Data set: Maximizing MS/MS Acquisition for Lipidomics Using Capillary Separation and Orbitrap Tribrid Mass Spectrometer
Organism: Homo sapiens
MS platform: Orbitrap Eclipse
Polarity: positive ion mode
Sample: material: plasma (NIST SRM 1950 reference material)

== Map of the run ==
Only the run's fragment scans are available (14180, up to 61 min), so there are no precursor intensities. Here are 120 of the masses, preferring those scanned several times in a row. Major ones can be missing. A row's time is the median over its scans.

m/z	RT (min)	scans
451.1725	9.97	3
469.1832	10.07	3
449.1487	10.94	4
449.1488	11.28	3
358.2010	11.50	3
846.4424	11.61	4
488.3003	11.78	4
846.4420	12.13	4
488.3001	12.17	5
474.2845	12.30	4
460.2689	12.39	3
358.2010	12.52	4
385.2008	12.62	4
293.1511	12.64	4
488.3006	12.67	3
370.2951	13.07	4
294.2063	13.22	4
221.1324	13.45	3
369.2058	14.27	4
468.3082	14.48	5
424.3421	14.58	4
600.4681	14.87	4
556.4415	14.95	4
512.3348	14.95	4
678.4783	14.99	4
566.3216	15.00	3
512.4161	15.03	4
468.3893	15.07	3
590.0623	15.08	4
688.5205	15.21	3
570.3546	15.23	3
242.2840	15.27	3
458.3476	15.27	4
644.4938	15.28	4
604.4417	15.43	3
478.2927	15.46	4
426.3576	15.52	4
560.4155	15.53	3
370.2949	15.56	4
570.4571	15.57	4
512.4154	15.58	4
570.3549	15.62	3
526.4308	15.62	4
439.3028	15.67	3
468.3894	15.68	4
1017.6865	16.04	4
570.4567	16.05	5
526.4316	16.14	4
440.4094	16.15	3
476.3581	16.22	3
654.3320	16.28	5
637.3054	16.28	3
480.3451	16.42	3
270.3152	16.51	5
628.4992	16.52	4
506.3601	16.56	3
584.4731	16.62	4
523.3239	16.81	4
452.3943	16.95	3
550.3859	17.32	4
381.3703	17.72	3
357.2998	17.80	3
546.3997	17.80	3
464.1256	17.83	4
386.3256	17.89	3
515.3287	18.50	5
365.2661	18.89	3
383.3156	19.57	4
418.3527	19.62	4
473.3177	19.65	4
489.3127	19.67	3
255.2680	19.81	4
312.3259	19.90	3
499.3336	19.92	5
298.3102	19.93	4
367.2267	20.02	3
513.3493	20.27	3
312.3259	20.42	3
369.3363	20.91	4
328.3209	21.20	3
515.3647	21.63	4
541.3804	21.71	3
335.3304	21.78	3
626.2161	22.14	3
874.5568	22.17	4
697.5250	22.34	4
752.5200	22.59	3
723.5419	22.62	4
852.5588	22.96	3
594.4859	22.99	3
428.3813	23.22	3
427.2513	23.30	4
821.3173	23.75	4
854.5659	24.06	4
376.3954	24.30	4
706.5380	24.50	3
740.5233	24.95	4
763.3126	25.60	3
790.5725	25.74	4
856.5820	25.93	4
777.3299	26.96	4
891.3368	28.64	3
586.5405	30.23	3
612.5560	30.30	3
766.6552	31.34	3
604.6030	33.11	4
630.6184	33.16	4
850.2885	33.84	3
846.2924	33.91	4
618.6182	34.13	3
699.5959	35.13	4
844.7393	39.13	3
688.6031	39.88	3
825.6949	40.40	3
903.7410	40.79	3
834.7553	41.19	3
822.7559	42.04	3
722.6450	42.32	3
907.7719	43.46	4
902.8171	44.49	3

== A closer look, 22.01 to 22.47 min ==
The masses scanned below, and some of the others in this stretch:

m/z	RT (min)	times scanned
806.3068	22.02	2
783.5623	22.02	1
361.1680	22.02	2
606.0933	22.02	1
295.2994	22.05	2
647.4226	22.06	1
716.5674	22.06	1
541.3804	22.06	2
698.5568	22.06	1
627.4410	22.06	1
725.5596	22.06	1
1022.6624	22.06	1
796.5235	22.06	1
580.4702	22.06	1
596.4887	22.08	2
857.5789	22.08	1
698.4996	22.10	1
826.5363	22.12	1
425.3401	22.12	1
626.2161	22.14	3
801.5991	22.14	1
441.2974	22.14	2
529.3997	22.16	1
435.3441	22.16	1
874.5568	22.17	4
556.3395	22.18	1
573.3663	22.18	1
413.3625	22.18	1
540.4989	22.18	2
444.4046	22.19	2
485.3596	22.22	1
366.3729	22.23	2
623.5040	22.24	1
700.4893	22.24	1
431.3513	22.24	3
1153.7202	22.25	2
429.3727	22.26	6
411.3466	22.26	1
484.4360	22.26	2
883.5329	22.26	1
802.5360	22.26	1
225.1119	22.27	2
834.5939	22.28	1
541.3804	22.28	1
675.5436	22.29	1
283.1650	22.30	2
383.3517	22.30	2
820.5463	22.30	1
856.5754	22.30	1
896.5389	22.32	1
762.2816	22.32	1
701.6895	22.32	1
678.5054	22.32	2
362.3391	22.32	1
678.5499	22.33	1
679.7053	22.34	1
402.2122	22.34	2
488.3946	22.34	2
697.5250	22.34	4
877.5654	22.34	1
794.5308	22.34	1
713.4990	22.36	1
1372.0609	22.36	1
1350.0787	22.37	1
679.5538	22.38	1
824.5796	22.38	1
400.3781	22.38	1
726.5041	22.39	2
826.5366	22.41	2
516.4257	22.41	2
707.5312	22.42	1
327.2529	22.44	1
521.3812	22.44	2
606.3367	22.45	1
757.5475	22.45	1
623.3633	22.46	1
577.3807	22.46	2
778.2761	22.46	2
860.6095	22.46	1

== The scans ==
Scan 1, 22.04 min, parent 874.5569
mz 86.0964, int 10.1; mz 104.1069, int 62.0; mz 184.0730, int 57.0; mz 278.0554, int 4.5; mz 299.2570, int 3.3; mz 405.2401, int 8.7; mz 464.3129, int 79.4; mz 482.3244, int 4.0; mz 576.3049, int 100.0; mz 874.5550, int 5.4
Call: Low-mass fragments fit 104.1069 C5H14NO+, 86.0964 C5H12N+. Possible markers: 104.1069 (choline).

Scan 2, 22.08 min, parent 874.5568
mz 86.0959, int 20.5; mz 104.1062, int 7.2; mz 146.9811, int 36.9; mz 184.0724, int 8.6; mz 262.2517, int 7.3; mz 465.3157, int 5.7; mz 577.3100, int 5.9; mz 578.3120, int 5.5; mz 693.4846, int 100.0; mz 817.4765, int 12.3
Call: Low-mass fragments fit 104.1062 C5H14NO+, 86.0959 C5H12N+.

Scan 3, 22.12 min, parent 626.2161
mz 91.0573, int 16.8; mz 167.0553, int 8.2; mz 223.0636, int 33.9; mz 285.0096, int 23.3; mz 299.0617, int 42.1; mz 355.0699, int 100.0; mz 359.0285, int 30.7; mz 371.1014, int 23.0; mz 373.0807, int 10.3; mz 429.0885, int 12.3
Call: Likely siloxane background ion.

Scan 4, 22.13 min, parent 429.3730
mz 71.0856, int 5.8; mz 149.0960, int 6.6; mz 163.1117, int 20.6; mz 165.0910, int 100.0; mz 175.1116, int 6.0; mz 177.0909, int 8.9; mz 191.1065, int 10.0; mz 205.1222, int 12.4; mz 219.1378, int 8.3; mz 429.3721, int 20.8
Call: Ion formula C29H49O2+; adduct and structure open.
Peak formulas, by exact mass: 71.0856 C5H11+; 149.0960 C10H13O+; 163.1117 C11H15O+; 165.0910 C10H13O2+; 175.1116 C12H15O+; 177.0909 C11H13O2+; 191.1065 C12H15O2+; 205.1222 C13H17O2+; 219.1378 C14H19O2+; 429.3721 C29H49O2+ (precursor)

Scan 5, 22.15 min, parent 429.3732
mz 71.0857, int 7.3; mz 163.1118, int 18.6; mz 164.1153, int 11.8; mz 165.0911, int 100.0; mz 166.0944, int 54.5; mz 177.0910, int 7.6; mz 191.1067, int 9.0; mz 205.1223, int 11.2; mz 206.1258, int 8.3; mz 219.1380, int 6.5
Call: Ion formula C29H49O2+; adduct and structure open.
Possible structures for C29H48O2 [M+H]+ (probability): 26% Cc1c(C)c2c(c(C)c1O)CCC(C)(C=CCC(C)CCCC(C)CCCC(C)C)O2; 74% none of these
Peak formulas, by exact mass: 71.0857 C5H11+; 163.1118 C11H15O+; 165.0911 C10H13O2+; 177.0910 C11H13O2+; 191.1067 C12H15O2+; 205.1223 C13H17O2+; 219.1380 C14H19O2+

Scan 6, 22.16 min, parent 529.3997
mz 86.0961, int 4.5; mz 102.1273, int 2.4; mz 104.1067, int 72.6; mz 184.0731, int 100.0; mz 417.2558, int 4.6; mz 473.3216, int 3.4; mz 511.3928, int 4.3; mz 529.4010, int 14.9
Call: Tentative formulas, best first: C32H53N2O4+ 0.84. Under C32H53N2O4+: assigned ions: 104.1067 C5H14NO+, 86.0961 C5H12N+.

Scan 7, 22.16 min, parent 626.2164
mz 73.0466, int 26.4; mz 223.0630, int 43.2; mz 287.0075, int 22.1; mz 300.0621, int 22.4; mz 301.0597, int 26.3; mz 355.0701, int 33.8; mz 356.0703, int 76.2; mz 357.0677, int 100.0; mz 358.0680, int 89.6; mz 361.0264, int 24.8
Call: Likely siloxane background ion. This scan alone may not settle the call.

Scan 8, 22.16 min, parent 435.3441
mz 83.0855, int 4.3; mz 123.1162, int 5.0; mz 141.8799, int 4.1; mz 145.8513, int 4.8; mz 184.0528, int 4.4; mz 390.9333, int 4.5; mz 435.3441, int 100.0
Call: Ion formula C25H48NaO4+; adduct and structure open. This ion alone may not settle the call.

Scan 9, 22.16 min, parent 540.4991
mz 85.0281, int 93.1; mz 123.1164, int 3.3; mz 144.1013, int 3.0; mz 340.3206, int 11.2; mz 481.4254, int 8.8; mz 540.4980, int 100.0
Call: Lipid: CAR 26:0 (C33H65NO4, [M+H]+).
Peak formulas, by exact mass: 85.0281 C4H5O2+; 340.3206 C21H42NO2+; 481.4254 C30H57O4+ (C3H9N lost); 540.4980 C33H66NO4+ (precursor)

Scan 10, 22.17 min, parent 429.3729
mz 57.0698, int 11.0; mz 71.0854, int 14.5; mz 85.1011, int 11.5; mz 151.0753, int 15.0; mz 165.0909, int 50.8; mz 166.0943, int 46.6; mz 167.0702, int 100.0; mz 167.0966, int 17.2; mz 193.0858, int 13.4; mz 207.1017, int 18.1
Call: Tentative composition C29H49O2+. This scan alone may not settle the call. Much of the strong signal is not assigned to this ion.

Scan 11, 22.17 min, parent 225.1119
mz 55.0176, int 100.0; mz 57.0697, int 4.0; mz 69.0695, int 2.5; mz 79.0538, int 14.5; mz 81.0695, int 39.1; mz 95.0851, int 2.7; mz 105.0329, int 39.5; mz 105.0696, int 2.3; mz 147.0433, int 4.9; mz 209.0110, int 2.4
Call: Ion formula C12H17O4+; adduct and structure open.
Peak formulas, by exact mass: 55.0176 C3H3O+; 57.0697 C4H9+; 79.0538 C6H7+; 81.0695 C6H9+; 105.0329 C7H5O+; 147.0433 C9H7O2+

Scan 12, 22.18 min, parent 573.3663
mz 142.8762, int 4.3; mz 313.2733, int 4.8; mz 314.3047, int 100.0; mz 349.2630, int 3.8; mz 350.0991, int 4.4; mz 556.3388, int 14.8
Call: Losses from the precursor: NH3 to 556.3388. Tentative formulas, best first: C34H50N2NaO4+ 0.51. The first would be C34H50N2O4 as [M+Na]+. Under C34H50N2NaO4+: fragments: 556.3388 C34H47NNaO4+, 314.3047 C19H40NO2+, 313.2733 C19H37O3+.

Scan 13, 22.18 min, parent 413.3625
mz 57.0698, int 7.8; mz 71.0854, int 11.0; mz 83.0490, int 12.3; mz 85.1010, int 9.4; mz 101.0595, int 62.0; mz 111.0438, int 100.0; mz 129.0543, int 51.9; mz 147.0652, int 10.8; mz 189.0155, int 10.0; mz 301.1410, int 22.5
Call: Likely formula C25H48O4 ([M+H]+, ion C25H49O4+). Class: Fatty Acyls.
Peak formulas, by exact mass: 57.0698 C4H9+; 71.0854 C5H11+; 83.0490 C5H7O+; 85.1010 C6H13+; 101.0595 C5H9O2+; 111.0438 C6H7O2+; 129.0543 C6H9O3+; 147.0652 C6H11O4+

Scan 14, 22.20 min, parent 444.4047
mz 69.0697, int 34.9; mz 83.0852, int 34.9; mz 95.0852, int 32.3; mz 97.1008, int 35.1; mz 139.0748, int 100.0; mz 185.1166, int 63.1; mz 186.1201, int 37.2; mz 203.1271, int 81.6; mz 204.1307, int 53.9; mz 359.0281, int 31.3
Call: Tentative composition C26H54NO4+.
Peak formulas, by exact mass: 69.0697 C5H9+; 83.0852 C6H11+; 95.0852 C7H11+; 97.1008 C7H13+; 139.0748 C8H11O2+; 185.1166 C10H17O3+; 203.1271 C10H19O4+

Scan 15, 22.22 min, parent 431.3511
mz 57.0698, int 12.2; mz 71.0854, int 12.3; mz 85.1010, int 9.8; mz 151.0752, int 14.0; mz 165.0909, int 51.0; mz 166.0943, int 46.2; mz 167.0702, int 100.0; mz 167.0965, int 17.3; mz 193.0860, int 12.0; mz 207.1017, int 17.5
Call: Tentative composition C28H47O3+. This scan alone may not settle the call.
Possible structures for C28H46O3 [M+H]+ (probability): 10% CC(=CCC1=C(O)C(C)=C(C)C(=O)C1=O)CCCC(C)CCCC(C)CCCC(C)C; 4% COC1=CC(=O)C(C)=C(CC=C(C)CCCC(C)CCCC(C)CCCC(C)C)C1=O (in silico); 3% COC1=C(CC=C(C)CCCC(C)CCCC(C)CCCC(C)C)C(=O)C(C)=CC1=O; 83% none of these
Peak formulas, by exact mass: 57.0698 C4H9+; 71.0854 C5H11+; 85.1010 C6H13+; 151.0752 C9H11O2+; 165.0909 C10H13O2+; 167.0702 C9H11O3+; 193.0860 C11H13O3+; 207.1017 C12H15O3+

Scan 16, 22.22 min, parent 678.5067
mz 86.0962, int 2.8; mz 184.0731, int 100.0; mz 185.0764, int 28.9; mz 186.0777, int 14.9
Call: Fragments are those of a phosphatidylcholine. Mass fits PC 28:0, C36H72NO8P, as [M+H]+.
Peak formulas, by exact mass: 184.0731 C5H15NO4P+

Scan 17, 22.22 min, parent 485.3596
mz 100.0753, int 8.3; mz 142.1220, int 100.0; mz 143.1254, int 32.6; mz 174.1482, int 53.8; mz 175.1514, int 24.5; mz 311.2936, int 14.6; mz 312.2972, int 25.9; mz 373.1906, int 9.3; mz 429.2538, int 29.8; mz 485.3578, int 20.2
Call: Low-mass fragments fit 174.1482 C9H20NO2+, 142.1220 C8H16NO+, 100.0753 C5H10NO+.

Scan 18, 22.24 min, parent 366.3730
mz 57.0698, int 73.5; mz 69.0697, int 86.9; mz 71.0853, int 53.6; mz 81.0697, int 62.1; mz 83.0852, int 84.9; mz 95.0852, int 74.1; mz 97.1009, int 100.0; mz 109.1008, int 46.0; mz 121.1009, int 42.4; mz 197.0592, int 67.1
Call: Likely formula C24H47NO ([M+H]+, ion C24H48NO+).
Peak formulas, by exact mass: 57.0698 C4H9+; 69.0697 C5H9+; 71.0853 C5H11+; 81.0697 C6H9+; 83.0852 C6H11+; 95.0852 C7H11+; 97.1009 C7H13+; 109.1008 C8H13+; 121.1009 C9H13+

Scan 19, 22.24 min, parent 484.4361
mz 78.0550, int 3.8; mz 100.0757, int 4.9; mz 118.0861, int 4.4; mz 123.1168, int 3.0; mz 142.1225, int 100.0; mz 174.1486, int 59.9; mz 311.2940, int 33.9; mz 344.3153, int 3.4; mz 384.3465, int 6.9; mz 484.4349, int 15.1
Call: Tentative composition C29H58NO4+.
Peak formulas, by exact mass: 100.0757 C5H10NO+; 118.0861 C5H12NO2+; 142.1225 C8H16NO+; 174.1486 C9H20NO2+; 311.2940 C20H39O2+; 384.3465 C23H46NO3+; 484.4349 C29H58NO4+ (precursor)

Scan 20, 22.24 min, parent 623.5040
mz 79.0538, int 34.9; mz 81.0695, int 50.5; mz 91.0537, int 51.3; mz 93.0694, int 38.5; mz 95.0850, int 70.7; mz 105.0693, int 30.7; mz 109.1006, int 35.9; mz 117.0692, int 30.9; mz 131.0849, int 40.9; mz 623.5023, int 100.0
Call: Likely formula C41H68O5 ([M+H-H2O]+, ion C41H67O4+).
Peak formulas, by exact mass: 79.0538 C6H7+; 81.0695 C6H9+; 91.0537 C7H7+; 93.0694 C7H9+; 95.0850 C7H11+; 105.0693 C8H9+; 109.1006 C8H13+; 117.0692 C9H9+; 131.0849 C10H11+; 623.5023 C41H67O4+ (precursor)

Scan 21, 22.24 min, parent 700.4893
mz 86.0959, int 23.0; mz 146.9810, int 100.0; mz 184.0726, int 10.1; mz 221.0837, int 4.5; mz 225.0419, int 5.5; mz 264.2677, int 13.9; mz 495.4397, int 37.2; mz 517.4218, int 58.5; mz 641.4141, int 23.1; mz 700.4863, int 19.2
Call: Appears at about the same time as scan 16, and together they fit one molecule, C36H72NO8P, as [M+H]+ there and [M+Na]+ here. [M+Na]+ of C36H72NO8P. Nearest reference: PC 28:0; the fit is partial.
Peak formulas, by exact mass: 86.0959 C5H12N+; 146.9810 C2H5NaO4P+; 495.4397 C31H59O4+; 700.4863 C36H72NNaO8P+ (precursor)

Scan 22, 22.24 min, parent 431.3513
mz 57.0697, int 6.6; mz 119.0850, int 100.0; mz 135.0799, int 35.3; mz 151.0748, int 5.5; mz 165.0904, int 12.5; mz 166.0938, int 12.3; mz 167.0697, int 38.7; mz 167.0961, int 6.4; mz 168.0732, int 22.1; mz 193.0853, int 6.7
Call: Tentative composition C28H47O3+.
Possible structures for C28H46O3 [M+H]+ (probability): 14% CC(=CCC1=C(O)C(C)=C(C)C(=O)C1=O)CCCC(C)CCCC(C)CCCC(C)C; 13% CC1=C(C)C2=C(CCC(C)(CCCC(C)CCCC(C)CCCC(C)C)O2)C(=O)C1=O; 73% none of these
Peak formulas, by exact mass: 57.0697 C4H9+; 119.0850 C9H11+; 135.0799 C9H11O+; 151.0748 C9H11O2+; 165.0904 C10H13O2+; 167.0697 C9H11O3+; 193.0853 C11H13O3+

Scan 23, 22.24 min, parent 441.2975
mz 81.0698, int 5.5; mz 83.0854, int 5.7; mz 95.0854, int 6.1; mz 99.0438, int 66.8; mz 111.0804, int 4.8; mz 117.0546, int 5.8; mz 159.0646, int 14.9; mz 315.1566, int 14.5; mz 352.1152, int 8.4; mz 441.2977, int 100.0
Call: Tentative formulas, best first: C21H46O7P+ 0.52; C26H42NaO4+ 0.10. The first would be C21H45O7P as [M+H]+. Under C21H46O7P+: assigned product ions: 315.1566 C12H28O7P+, 159.0646 C7H11O4+, 117.0546 C5H9O3+, 111.0804 C7H11O+, 99.0438 C5H7O2+, 95.0854 C7H11+, 83.0854 C6H11+, 81.0698 C6H9+.

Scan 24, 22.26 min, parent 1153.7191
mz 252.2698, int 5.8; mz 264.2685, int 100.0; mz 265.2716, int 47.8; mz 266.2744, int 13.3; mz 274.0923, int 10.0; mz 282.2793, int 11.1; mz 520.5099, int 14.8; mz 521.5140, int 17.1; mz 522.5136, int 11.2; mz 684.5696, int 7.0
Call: [M+H]+ of C57H104N2O21; a weak lead is GM3 d18:1/16:0, CCCCCCCCCCCCCC=CC(O)C(COC1OC(CO)C(OC2OC(CO)C(O)C(OC3(C(=O)O)CC(O)C(NC(C)=O)C(C(O)C(O)CO)O3)C2O)C(O)C1O)NC(=O)CCCCCCCCCCCCCCC or something close to it. This scan alone may not settle the call.
Possible structures for C57H104N2O21 [M+H]+ (probability): 31% GM3 d18:1/16:0, CCCCCCCCCCCCCC=CC(O)C(COC1OC(CO)C(OC2OC(CO)C(O)C(OC3(C(=O)O)CC(O)C(NC(C)=O)C(C(O)C(O)CO)O3)C2O)C(O)C1O)NC(=O)CCCCCCCCCCCCCCC; 69% none of these
Peak formulas, by exact mass: 264.2685 C18H34N+; 274.0923 C11H16NO7+; 282.2793 C18H36NO+

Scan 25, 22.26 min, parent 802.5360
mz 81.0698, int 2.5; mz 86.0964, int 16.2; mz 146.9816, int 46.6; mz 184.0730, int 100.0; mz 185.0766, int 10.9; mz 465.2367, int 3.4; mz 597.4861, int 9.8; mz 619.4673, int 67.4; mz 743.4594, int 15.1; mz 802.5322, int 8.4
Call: Tentative composition C44H78NNaO8P+.
Peak formulas, by exact mass: 86.0964 C5H12N+; 146.9816 C2H5NaO4P+; 597.4861 C39H65O4+; 743.4594 C41H69NaO8P+ (C3H9N lost); 802.5322 C44H78NNaO8P+ (precursor)

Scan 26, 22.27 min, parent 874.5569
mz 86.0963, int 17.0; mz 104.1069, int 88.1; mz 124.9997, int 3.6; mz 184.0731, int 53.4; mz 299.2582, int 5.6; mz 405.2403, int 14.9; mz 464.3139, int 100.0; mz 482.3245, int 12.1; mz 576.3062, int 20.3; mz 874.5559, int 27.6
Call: Low-mass fragments fit 104.1069 C5H14NO+, 86.0963 C5H12N+. Possible markers: 104.1069 (choline).

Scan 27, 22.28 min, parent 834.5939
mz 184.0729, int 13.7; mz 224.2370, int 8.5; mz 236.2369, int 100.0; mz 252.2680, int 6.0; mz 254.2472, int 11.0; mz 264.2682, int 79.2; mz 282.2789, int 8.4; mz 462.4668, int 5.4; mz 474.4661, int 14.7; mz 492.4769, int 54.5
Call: Likely formula C44H83NO13 ([M+H]+, ion C44H84NO13+).
Peak formulas, by exact mass: 224.2370 C15H30N+; 236.2369 C16H30N+; 252.2680 C17H34N+; 254.2472 C16H32NO+; 264.2682 C18H34N+; 282.2789 C18H36NO+; 462.4668 C31H60NO+; 474.4661 C32H60NO+; 492.4769 C32H62NO2+

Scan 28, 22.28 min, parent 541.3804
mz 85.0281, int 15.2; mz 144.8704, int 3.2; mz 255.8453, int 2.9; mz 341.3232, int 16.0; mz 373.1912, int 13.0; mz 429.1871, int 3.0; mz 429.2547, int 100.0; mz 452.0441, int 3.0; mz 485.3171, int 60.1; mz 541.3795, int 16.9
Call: Tentative composition C34H54O3P+.
Peak formulas, by exact mass: 373.1912 C22H30O3P+; 429.2547 C26H38O3P+; 485.3171 C30H46O3P+ (C4H8 lost); 541.3795 C34H54O3P+ (precursor)

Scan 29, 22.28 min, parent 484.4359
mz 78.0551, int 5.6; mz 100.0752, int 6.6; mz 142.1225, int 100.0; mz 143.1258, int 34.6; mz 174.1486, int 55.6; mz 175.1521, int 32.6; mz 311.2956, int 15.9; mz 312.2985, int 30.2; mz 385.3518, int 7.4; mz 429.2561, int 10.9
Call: Low-mass fragments fit 174.1486 C9H20NO2+, 142.1225 C8H16NO+, 100.0752 C5H10NO+, 78.0551 C2H8NO2+.

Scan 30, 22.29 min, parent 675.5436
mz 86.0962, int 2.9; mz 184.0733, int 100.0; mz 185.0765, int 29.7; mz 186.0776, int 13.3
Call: Fragments are those of a sphingomyelin. Mass fits SM 32:1;O2, C37H75N2O6P, as [M+H]+.
Peak formulas, by exact mass: 184.0733 C5H15NO4P+

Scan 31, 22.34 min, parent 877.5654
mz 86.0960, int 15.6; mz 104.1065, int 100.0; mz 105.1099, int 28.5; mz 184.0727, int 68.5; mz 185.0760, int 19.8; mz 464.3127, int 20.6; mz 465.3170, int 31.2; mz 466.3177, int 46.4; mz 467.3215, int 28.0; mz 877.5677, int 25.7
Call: Low-mass fragments fit 104.1065 C5H14NO+, 86.0960 C5H12N+. Possible markers: 104.1065 (choline).

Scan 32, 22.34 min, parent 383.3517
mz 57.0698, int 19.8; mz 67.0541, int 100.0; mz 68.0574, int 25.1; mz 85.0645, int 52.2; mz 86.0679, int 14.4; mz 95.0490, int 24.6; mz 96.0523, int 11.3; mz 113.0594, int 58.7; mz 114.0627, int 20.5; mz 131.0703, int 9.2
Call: Likely formula C24H46O3 ([M+H]+, ion C24H47O3+).
Possible structures for C24H46O3 [M+H]+ (probability): 18% octadecyl 5-hydroxy-2-methylpent-2-enoate, CCCCCCCCCCCCCCCCCCOC(=O)C(C)=CCCO; 82% none of these
Peak formulas, by exact mass: 57.0698 C4H9+; 67.0541 C5H7+; 85.0645 C5H9O+; 95.0490 C6H7O+; 113.0594 C6H9O2+; 131.0703 C6H11O3+

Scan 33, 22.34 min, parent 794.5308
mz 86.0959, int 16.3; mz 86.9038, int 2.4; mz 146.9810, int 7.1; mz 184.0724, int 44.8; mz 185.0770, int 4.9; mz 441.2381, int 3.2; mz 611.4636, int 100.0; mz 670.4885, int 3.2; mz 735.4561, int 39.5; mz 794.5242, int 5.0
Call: Lipid PC 34:3;O (C42H78NO9P, [M+Na]+); chains and positions are not fixed.
Peak formulas, by exact mass: 86.0959 C5H12N+; 146.9810 C2H5NaO4P+; 735.4561 C39H69NaO9P+ (C3H9N lost); 794.5242 C42H78NNaO9P+ (precursor)

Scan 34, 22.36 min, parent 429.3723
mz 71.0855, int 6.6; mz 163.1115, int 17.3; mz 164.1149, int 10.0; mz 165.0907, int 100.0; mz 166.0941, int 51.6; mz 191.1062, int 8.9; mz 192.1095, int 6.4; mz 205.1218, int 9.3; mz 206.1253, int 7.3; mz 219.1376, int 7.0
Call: Ion formula C29H49O2+; adduct and structure open. Class: Prenol lipids.
Possible structures for C29H48O2 [M+H]+ (probability): 26% Cc1c(C)c2c(c(C)c1O)CCC(C)(C=CCC(C)CCCC(C)CCCC(C)C)O2; 74% none of these
Peak formulas, by exact mass: 71.0855 C5H11+; 163.1115 C11H15O+; 165.0907 C10H13O2+; 191.1062 C12H15O2+; 205.1218 C13H17O2+; 219.1376 C14H19O2+

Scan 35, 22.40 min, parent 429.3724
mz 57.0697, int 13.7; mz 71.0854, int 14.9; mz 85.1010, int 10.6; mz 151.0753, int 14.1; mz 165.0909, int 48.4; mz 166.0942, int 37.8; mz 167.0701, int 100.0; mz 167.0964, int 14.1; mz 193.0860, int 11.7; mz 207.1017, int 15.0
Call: Tentative composition C29H49O2+. Much of the strong signal is not assigned to this ion.

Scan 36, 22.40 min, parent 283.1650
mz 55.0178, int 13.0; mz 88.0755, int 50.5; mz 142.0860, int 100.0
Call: Tentative composition C14H23N2O4+.
Peak formulas, by exact mass: 55.0178 C3H3O+; 88.0755 C4H10NO+; 142.0860 C7H12NO2+

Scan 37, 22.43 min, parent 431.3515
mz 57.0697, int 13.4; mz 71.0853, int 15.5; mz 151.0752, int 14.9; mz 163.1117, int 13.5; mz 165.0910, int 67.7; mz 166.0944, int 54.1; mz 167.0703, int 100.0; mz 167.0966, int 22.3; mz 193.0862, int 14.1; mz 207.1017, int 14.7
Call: Low-mass fragments fit 167.0703 C9H11O3+, 165.0910 C10H13O2+, 163.1117 C11H15O+, 151.0752 C9H11O2+, 71.0853 C5H11+, 57.0697 C4H9+.

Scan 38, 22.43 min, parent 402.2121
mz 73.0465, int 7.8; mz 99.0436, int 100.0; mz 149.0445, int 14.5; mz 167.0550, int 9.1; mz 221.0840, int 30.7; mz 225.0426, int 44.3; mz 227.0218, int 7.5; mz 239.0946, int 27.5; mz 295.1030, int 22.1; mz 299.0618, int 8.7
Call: Likely siloxane background ion.

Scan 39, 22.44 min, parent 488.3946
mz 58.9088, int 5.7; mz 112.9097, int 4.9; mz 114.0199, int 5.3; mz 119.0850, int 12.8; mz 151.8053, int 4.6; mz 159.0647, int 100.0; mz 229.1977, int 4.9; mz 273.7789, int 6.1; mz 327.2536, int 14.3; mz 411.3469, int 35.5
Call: Tentative composition C27H54NO6+.
Peak formulas, by exact mass: 119.0850 C9H11+; 159.0647 C7H11O4+; 411.3469 C25H47O4+ (C2H7NO2 lost)

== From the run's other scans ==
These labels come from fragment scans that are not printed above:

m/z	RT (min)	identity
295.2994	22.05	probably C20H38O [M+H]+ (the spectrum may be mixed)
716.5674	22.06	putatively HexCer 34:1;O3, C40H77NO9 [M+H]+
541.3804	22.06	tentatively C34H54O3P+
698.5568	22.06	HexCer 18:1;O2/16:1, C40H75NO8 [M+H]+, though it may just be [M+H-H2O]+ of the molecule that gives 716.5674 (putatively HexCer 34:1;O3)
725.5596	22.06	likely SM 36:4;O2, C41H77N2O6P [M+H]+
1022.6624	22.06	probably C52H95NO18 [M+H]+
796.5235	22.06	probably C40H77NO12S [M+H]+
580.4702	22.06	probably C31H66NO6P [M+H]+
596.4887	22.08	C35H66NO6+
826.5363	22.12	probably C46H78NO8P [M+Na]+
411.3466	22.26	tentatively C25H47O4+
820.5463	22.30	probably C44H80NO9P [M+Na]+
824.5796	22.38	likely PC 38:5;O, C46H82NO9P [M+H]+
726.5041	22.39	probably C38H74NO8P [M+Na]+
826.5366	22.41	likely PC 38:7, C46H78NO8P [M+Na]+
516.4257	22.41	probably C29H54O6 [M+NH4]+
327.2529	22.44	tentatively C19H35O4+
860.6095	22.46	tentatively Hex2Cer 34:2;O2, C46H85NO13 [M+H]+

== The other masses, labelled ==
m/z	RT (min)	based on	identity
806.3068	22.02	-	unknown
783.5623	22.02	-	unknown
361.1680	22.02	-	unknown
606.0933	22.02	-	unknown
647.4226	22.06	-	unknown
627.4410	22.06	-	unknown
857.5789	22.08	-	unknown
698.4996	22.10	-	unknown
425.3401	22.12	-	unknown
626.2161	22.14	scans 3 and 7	probably a siloxane background ion
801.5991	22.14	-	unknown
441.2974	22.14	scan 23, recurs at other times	unknown (perhaps background, or a peak's tail)
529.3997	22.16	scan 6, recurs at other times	unknown (perhaps background, or a peak's tail)
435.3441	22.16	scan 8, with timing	probably [M+Na]+ of the molecule that gives 413.3625 (C25H48O4)
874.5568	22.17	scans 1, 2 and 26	unknown
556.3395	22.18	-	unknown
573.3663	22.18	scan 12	unknown
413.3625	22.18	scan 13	probably C25H48O4 [M+H]+
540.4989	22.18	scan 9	CAR 26:0, C33H65NO4 [M+H]+
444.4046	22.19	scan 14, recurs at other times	tentatively C26H54NO4+ (perhaps background, or a peak's tail)
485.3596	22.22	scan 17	unknown
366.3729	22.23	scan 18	probably C24H47NO [M+H]+
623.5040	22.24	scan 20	probably C41H68O5 [M+H-H2O]+
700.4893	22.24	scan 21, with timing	probably [M+Na]+ of the molecule that gives 678.5054 (PC 28:0)
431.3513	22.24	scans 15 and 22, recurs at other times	tentatively C28H47O3+ (perhaps background, or a peak's tail)
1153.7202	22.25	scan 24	tentatively GM3 d18:1/16:0 or an isomer, C57H104N2O21 [M+H]+
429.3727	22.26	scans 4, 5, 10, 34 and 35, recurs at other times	C29H49O2+ (perhaps background, or a peak's tail)
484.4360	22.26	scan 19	tentatively C29H58NO4+
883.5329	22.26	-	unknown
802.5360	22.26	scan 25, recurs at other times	tentatively C44H78NNaO8P+ (perhaps background, or a peak's tail)
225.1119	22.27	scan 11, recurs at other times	C12H17O4+ (perhaps background, or a peak's tail)
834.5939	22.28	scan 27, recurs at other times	probably C44H83NO13 [M+H]+ (perhaps background, or a peak's tail)
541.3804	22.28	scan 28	tentatively C34H54O3P+
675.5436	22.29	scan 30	SM 32:1;O2, C37H75N2O6P [M+H]+
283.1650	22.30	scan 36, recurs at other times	tentatively C14H23N2O4+ (perhaps background, or a peak's tail)
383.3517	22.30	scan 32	probably C24H46O3 [M+H]+
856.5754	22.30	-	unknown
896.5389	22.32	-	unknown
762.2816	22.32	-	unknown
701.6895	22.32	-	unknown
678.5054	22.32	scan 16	PC 28:0, C36H72NO8P [M+H]+
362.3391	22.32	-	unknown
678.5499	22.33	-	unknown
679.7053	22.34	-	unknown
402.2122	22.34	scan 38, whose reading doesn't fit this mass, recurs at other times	unknown (perhaps background, or a peak's tail)
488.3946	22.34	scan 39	tentatively C27H54NO6+
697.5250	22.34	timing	probably [M+Na]+ of the molecule that gives 675.5436 (SM 32:1;O2)
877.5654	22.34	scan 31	unknown
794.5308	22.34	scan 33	PC 34:3;O, C42H78NO9P [M+Na]+
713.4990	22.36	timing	probably [M+K]+ of the molecule that gives 675.5436 (SM 32:1;O2)
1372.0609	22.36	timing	probably [2M+Na]+ of the molecule that gives 675.5436 (SM 32:1;O2)
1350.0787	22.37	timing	probably [2M+H]+ of the molecule that gives 675.5436 (SM 32:1;O2)
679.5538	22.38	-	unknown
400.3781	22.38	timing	probably [M+NH4]+ of the molecule that gives 383.3517 (C24H46O3)
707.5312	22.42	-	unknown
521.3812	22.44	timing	probably [M+Na]+ of the molecule that gives 516.4257 (C29H54O6)
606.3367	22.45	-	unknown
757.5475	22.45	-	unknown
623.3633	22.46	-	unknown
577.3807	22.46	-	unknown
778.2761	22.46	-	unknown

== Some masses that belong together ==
- At 22.18 min, 2 masses probably come from one molecule, C25H48O4: 413.3625 [M+H]+ and 435.3441 [M+Na]+.
- At 22.29 min, 5 masses probably come from one molecule, SM 32:1;O2 (C37H75N2O6P): 675.5436 [M+H]+, 697.5250 [M+Na]+, 713.4990 [M+K]+, 1350.0787 [2M+H]+ and 1372.0609 [2M+Na]+.
- At 22.30 min, 2 masses probably come from one molecule, C24H46O3: 383.3517 [M+H]+ and 400.3781 [M+NH4]+.
- At 22.32 min, 2 masses probably come from one molecule, PC 28:0 (C36H72NO8P): 678.5054 [M+H]+ and 700.4893 [M+Na]+.
- At 22.41 min, 2 masses probably come from one molecule, C29H54O6: 516.4257 [M+NH4]+ and 521.3812 [M+Na]+.